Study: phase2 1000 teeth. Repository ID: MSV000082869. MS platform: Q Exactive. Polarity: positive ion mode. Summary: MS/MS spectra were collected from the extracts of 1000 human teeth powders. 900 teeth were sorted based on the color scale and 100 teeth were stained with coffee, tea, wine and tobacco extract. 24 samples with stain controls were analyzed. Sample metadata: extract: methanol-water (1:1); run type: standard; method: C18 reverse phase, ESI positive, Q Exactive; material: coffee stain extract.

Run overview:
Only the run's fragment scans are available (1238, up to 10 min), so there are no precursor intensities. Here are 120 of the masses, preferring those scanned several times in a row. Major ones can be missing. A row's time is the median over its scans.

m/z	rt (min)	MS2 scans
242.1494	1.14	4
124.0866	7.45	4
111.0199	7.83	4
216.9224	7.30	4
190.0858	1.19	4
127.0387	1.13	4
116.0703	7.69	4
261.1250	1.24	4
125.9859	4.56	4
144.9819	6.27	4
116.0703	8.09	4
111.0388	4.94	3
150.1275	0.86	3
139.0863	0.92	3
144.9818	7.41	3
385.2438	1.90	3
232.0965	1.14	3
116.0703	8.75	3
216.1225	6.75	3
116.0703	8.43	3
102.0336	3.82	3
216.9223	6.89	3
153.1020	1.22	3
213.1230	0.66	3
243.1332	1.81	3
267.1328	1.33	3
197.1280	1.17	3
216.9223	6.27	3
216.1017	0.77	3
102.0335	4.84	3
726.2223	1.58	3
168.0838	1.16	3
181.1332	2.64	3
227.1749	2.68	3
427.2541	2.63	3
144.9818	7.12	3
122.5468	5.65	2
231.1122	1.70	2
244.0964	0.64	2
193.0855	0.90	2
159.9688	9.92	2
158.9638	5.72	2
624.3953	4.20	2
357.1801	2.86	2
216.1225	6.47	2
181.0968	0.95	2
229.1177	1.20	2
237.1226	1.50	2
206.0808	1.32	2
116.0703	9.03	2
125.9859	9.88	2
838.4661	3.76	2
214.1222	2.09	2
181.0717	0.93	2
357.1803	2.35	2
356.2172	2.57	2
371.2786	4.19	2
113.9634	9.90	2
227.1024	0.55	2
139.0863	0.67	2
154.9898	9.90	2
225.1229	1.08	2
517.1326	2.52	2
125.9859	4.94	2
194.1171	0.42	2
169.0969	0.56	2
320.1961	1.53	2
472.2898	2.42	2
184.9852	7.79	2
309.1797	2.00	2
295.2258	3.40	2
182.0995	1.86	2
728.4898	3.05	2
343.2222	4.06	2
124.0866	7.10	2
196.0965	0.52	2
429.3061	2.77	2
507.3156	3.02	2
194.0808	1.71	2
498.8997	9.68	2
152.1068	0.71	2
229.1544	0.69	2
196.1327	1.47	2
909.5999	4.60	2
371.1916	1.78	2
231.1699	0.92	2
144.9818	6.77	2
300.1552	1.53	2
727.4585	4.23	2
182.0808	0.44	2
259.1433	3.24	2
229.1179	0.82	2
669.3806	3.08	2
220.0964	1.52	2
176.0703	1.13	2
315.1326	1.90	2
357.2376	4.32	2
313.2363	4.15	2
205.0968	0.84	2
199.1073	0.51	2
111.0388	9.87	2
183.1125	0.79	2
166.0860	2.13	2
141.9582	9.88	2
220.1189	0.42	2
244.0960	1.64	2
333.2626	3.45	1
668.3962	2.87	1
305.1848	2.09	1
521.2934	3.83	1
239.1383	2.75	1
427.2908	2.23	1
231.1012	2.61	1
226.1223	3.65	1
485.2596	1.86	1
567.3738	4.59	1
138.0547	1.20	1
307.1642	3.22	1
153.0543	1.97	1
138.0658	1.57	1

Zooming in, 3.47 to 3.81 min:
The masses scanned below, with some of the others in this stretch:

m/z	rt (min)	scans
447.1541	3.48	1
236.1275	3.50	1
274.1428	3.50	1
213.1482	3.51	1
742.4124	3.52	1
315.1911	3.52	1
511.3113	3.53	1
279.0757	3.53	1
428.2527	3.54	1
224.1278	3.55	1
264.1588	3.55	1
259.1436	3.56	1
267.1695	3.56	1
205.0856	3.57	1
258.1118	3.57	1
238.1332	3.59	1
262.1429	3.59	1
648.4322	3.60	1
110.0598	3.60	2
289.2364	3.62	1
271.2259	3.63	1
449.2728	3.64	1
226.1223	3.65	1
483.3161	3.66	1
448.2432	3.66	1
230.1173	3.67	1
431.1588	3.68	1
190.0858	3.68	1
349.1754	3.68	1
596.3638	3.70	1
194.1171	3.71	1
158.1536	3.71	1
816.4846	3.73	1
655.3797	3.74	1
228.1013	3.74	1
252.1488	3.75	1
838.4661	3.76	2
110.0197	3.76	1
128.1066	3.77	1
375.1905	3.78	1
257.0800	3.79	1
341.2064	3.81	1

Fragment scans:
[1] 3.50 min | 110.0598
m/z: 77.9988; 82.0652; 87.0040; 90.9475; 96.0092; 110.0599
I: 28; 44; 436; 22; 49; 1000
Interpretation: Ion formula probably C6H8NO+.

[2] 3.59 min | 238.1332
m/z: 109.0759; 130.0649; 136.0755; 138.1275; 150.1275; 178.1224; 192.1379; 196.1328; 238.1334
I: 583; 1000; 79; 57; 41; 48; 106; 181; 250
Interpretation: Ion C15H16N3+, likely [M+H]+ of C15H15N3; structure open.
Peak formulas, by exact mass:
109.0759 C6H9N2+
130.0649 C9H8N+
238.1334 precursor

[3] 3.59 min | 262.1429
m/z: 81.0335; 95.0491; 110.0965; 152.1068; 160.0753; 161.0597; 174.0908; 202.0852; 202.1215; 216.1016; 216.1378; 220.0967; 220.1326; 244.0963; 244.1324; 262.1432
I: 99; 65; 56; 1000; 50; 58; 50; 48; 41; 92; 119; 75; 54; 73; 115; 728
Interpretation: Ion formula C15H20NO3+; adduct and structure open.
Peak formulas, by exact mass:
81.0335 C5H5O+
95.0491 C6H7O+
110.0965 C7H12N+
152.1068 C9H14NO+
160.0753 C10H10NO+
161.0597 C10H9O2+
174.0908 C11H12NO+ (loss of C4H8O2)
202.0852 C12H12NO2+ (loss of C3H8O)
202.1215 C13H16NO+ (loss of C2H4O2)
216.1016 C13H14NO2+ (loss of C2H6O)
216.1378 C14H18NO+ (loss of CH2O2)
220.0967 C12H14NO3+ (loss of C3H6)
220.1326 C13H18NO2+ (loss of C2H2O)
244.1324 C15H18NO2+ (loss of H2O)
262.1432 precursor

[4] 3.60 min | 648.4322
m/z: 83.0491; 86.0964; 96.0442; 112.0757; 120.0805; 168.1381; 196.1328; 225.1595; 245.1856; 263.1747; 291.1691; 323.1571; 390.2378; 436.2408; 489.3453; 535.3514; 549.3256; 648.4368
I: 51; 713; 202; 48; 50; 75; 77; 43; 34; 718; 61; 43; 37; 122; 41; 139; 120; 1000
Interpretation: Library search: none. Formula: undetermined. Small ions: 168.1381 C10H18NO+, 120.0805 C8H10N+, 112.0757 C6H10NO+, 96.0442 C5H6NO+, 86.0964 C5H12N+, 83.0491 C5H7O+. Possible markers: 86.0964 (leucine or isoleucine immonium).

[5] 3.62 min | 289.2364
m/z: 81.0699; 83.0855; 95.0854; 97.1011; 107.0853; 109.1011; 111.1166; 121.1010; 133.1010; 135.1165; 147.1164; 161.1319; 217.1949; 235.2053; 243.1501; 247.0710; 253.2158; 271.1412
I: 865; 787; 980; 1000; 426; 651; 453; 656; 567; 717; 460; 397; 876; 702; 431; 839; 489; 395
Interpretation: Ion C16H33O4+, likely [M+H]+ of C16H32O4; structure open.
Peak formulas, by exact mass:
81.0699 C6H9+
83.0855 C6H11+
95.0854 C7H11+
97.1011 C7H13+
107.0853 C8H11+
109.1011 C8H13+
111.1166 C8H15+
121.1010 C9H13+
133.1010 C10H13+
135.1165 C10H15+
147.1164 C11H15+
217.1949 C16H25+
235.2053 C16H27O+ (loss of 3 H2O)
253.2158 C16H29O2+ (loss of 2 H2O)
Possible structures for C16H32O4 [M+H]+ (probability):
9,16-dihydroxy-palmitic acid, O=C(O)CCCCCCCC(O)CCCCCCCO 0.06
10,16-dihydroxyhexadecanoic acid, O=C(O)CCCCCCCCC(O)CCCCCCO 0.05
8,16-dihydroxyhexadecanoic acid, O=C(O)CCCCCCC(O)CCCCCCCCO 0.04
other 0.85

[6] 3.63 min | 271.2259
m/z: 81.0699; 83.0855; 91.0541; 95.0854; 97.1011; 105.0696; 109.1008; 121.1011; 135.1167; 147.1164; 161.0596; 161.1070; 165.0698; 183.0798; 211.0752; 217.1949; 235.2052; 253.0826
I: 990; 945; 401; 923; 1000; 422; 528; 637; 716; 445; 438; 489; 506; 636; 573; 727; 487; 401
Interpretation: A weak lead: FA 16:1;O, C16H30O3, [M+H]+.
Peak formulas, by exact mass:
81.0699 C6H9+
83.0855 C6H11+
91.0541 C7H7+
95.0854 C7H11+
97.1011 C7H13+
105.0696 C8H9+
109.1008 C8H13+
121.1011 C9H13+
135.1167 C10H15+
147.1164 C11H15+
217.1949 C16H25+ (loss of 3 H2O)
235.2052 C16H27O+ (loss of 2 H2O)

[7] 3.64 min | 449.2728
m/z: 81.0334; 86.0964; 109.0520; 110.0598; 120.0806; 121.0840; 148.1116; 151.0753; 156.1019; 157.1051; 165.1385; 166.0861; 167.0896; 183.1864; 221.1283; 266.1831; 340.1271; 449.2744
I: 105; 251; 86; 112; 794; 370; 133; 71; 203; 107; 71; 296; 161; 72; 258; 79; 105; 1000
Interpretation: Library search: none. Formula: undetermined. Small ions: 165.1385 C10H17N2+, 156.1019 C8H14NO2+, 148.1116 C10H14N+, 120.0806 C8H10N+, 110.0598 C6H8NO+, 86.0964 C5H12N+, 81.0334 C5H5O+. Possible markers: 120.0806 (phenylalanine immonium), 86.0964 (leucine or isoleucine immonium).

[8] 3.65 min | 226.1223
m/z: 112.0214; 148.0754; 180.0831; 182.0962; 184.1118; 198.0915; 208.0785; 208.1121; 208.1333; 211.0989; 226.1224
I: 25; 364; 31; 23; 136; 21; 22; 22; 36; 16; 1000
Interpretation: Ion C15H16NO+, likely [M+H]+ of C15H15NO; structure open.
Peak formulas, by exact mass:
148.0754 C9H10NO+ (loss of C6H6)
182.0962 C13H12N+ (loss of C2H4O)
184.1118 C13H14N+ (loss of C2H2O)
198.0915 C13H12NO+ (loss of C2H4)
208.1121 C15H14N+ (loss of H2O)
226.1224 precursor

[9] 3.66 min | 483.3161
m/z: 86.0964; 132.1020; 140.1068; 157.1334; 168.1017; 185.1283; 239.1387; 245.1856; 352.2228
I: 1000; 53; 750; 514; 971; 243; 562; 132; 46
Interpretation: Ion C24H43N4O6+, likely [M+H]+ of C24H42N4O6; structure open. Class: Carboxylic acids and derivatives.
Peak formulas, by exact mass:
86.0964 C5H12N+
132.1020 C6H14NO2+
140.1068 C8H14NO+
157.1334 C8H17N2O+
168.1017 C9H14NO2+
185.1283 C9H17N2O2+
239.1387 C12H19N2O3+
245.1856 C12H25N2O3+
352.2228 C18H30N3O4+

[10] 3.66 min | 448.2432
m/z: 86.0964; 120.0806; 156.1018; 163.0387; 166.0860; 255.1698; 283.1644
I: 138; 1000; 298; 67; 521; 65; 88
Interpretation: Ion C23H34N3O6+, likely [M+H]+ of C23H33N3O6; structure open.
Peak formulas, by exact mass:
86.0964 C5H12N+
120.0806 C8H10N+
156.1018 C8H14NO2+
163.0387 C9H7O3+
166.0860 C9H12NO2+
255.1698 C13H23N2O3+
283.1644 C14H23N2O4+

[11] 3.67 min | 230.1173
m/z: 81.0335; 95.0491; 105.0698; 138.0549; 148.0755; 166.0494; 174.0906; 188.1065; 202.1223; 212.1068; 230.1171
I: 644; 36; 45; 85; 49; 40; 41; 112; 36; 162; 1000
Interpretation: Ion formula C14H16NO2+; adduct and structure open.
Peak formulas, by exact mass:
81.0335 C5H5O+
95.0491 C6H7O+
105.0698 C8H9+
138.0549 C7H8NO2+ (loss of C7H8)
148.0755 C9H10NO+ (loss of C5H6O)
174.0906 C11H12NO+ (loss of C3H4O)
188.1065 C12H14NO+ (loss of C2H2O)
202.1223 C13H16NO+ (loss of CO)
212.1068 C14H14NO+ (loss of H2O)
230.1171 precursor

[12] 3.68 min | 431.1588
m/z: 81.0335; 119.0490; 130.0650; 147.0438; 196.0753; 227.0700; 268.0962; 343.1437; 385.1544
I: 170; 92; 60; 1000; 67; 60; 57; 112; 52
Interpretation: Ion formula C25H23N2O5+; adduct and structure open.
Peak formulas, by exact mass:
81.0335 C5H5O+
119.0490 C8H7O+
130.0650 C9H8N+
147.0438 C9H7O2+
196.0753 C13H10NO+
227.0700 C14H11O3+
268.0962 C16H14NO3+
343.1437 C22H19N2O2+ (loss of C3H4O3)
385.1544 C24H21N2O3+ (loss of CH2O2)

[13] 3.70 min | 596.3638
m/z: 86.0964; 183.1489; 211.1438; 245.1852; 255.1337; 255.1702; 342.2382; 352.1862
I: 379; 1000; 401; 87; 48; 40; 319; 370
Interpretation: Ion C29H50N5O8+, likely [M+H]+ of C29H49N5O8; structure open.
Peak formulas, by exact mass:
86.0964 C5H12N+
183.1489 C10H19N2O+
211.1438 C11H19N2O2+
245.1852 C12H25N2O3+
255.1337 C12H19N2O4+
255.1702 C13H23N2O3+
342.2382 C17H32N3O4+
352.1862 C17H26N3O5+

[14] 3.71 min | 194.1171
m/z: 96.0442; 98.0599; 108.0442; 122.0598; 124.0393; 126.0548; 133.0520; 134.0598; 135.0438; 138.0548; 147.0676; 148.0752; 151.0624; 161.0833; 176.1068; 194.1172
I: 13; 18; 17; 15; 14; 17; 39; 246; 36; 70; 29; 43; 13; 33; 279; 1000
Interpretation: Ion C11H16NO2+, likely [M+H]+ of C11H15NO2; structure open.
Peak formulas, by exact mass:
96.0442 C5H6NO+ (loss of C6H10O)
98.0599 C5H8NO+ (loss of C6H8O)
108.0442 C6H6NO+ (loss of C5H10O)
122.0598 C7H8NO+ (loss of C4H8O)
124.0393 C6H6NO2+ (loss of C5H10)
126.0548 C6H8NO2+ (loss of C5H8)
133.0520 C8H7NO+•
134.0598 C8H8NO+ (loss of C3H8O)
135.0438 C8H7O2+ (loss of C3H9N)
138.0548 C7H8NO2+ (loss of C4H8)
147.0676 C9H9NO+•
148.0752 C9H10NO+ (loss of C2H6O)
161.0833 C10H11NO+•
176.1068 C11H14NO+ (loss of H2O)
194.1172 precursor

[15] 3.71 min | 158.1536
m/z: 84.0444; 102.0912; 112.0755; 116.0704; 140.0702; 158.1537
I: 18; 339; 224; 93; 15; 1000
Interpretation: Ion C9H20NO+, likely [M+H]+ of C9H19NO; structure open.
Peak formulas, by exact mass:
102.0912 C5H12NO+ (loss of C4H8)
158.1537 precursor
Possible structures for C9H19NO [M+H]+ (probability):
N,N-dibutylformamide, CCCCN(C=O)CCCC 0.11
N-(2-methylpropyl)pentanamide, CCCCC(=O)NCC(C)C 0.04
other 0.85

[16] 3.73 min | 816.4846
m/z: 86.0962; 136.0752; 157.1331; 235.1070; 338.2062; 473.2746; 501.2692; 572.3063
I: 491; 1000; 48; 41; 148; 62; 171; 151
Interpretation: Ion C41H66N7O10+, likely [M+H]+ of C41H65N7O10; structure open.
Peak formulas, by exact mass:
86.0962 C5H12N+
136.0752 C8H10NO+
157.1331 C8H17N2O+
235.1070 C12H15N2O3+
338.2062 C17H28N3O4+
572.3063 C29H42N5O7+

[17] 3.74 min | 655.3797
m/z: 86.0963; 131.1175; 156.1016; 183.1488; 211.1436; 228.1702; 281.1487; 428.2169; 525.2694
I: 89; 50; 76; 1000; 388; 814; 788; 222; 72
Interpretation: Ion C34H51N6O7+, likely [M+H]+ of C34H50N6O7; structure open.
Peak formulas, by exact mass:
86.0963 C5H12N+
131.1175 C6H15N2O+
156.1016 C8H14NO2+
183.1488 C10H19N2O+
211.1436 C11H19N2O2+
228.1702 C11H22N3O2+
281.1487 C14H21N2O4+
428.2169 C23H30N3O5+
525.2694 C28H37N4O6+

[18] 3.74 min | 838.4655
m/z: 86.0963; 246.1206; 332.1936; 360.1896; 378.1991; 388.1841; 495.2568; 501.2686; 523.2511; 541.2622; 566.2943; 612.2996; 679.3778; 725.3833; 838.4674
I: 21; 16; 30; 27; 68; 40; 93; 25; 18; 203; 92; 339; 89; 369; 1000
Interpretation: Comes out with scan 16, and together they fit one molecule, C41H65N7O10, as [M+H]+ there and [M+Na]+ here. The ion is then C41H65N7NaO10+.
Peak formulas, by exact mass:
86.0963 C5H12N+
246.1206 C11H17N3NaO2+
838.4674 precursor

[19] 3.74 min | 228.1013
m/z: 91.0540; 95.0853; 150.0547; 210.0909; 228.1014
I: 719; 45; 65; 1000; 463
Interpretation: Ion C14H14NO2+, likely [M+H]+ of C14H13NO2; structure open.
Peak formulas, by exact mass:
91.0540 C7H7+
150.0547 C8H8NO2+ (loss of C6H6)
210.0909 C14H12NO+ (loss of H2O)
228.1014 precursor

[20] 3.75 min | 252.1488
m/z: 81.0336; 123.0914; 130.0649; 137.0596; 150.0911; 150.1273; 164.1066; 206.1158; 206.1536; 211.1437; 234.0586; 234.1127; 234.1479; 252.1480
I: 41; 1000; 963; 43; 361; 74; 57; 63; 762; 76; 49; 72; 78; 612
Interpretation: Ion formula probably C16H18N3+. The call may need more than this one scan.
Peak formulas, by exact mass:
123.0914 C7H11N2+
130.0649 C9H8N+
252.1480 precursor

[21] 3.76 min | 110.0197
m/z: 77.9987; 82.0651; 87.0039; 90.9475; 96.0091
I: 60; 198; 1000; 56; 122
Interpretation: Reads as inorganic or metal-containing ion. This scan alone may not settle the call.

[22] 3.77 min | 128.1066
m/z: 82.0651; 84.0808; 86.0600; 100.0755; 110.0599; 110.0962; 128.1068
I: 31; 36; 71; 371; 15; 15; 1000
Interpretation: Ion formula C7H14NO+; adduct and structure open.
Peak formulas, by exact mass:
82.0651 C5H8N+ (loss of C2H6O)
84.0808 C5H10N+ (loss of C2H4O)
86.0600 C4H8NO+ (loss of C3H6)
100.0755 C5H10NO+ (loss of C2H4)
110.0962 C7H12N+ (loss of H2O)
128.1068 precursor

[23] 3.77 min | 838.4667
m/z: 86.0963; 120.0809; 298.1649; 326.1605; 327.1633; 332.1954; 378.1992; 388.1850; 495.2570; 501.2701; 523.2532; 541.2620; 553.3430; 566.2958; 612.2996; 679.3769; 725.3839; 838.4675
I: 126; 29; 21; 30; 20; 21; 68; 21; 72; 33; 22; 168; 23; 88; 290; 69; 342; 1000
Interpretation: Elutes with scan 16, and the two masses fit one molecule, C41H65N7O10, as [M+H]+ there and [M+Na]+ here. The ion is then C41H65N7NaO10+.
Peak formulas, by exact mass:
86.0963 C5H12N+
120.0809 C8H10N+
332.1954 C18H26N3O3+
838.4675 precursor

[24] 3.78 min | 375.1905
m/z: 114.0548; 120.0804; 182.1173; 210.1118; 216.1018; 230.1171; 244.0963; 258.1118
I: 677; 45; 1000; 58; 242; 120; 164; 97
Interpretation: Ion C20H27N2O5+, likely [M+H]+ of C20H26N2O5; structure open.
Peak formulas, by exact mass:
114.0548 C5H8NO2+
120.0804 C8H10N+
182.1173 C10H16NO2+
210.1118 C11H16NO3+
216.1018 C13H14NO2+
230.1171 C14H16NO2+
244.0963 C14H14NO3+
258.1118 C15H16NO3+

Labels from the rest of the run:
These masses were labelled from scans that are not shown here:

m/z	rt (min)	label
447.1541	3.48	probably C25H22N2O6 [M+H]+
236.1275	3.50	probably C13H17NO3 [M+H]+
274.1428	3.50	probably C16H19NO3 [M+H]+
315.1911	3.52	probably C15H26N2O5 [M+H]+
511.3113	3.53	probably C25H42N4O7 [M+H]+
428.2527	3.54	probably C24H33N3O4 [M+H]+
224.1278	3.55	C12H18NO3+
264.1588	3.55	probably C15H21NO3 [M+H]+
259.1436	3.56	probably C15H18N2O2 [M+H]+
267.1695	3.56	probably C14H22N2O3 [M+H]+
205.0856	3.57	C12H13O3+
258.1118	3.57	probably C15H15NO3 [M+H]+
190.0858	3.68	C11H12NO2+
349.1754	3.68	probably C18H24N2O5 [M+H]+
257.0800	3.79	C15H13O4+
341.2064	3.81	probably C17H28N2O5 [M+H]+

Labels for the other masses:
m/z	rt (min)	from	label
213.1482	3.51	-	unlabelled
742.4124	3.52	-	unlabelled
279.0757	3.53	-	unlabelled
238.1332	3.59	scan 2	probably C15H15N3 [M+H]+
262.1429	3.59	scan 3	C15H20NO3+
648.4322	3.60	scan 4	unlabelled
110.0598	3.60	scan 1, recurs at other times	tentatively C6H8NO+ (perhaps background, or a peak's tail)
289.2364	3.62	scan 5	probably C16H32O4 [M+H]+
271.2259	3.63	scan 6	tentatively FA 16:1;O, C16H30O3 [M+H]+
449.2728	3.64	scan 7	unlabelled
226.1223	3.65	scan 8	probably C15H15NO [M+H]+
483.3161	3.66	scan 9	probably C24H42N4O6 [M+H]+
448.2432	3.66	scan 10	probably C23H33N3O6 [M+H]+
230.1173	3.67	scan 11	C14H16NO2+
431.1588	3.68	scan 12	C25H23N2O5+
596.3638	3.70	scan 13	probably C29H49N5O8 [M+H]+
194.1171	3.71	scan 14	probably C11H15NO2 [M+H]+
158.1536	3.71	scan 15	probably C9H19NO [M+H]+
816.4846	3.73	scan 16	probably C41H65N7O10 [M+H]+
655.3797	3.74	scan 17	probably C34H50N6O7 [M+H]+
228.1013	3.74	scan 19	probably C14H13NO2 [M+H]+
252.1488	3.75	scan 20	tentatively C16H18N3+
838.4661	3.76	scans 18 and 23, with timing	probably [M+Na]+ of the molecule that gives 816.4846 (C41H65N7O10)
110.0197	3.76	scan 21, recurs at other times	probably an inorganic or metal-containing ion (perhaps background, or a peak's tail)
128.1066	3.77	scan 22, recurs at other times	C7H14NO+ (perhaps background, or a peak's tail)
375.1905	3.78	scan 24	probably C20H26N2O5 [M+H]+

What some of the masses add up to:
- At 3.73 min, 2 masses probably come from one molecule, C41H65N7O10: 816.4846 [M+H]+ and 838.4661 [M+Na]+.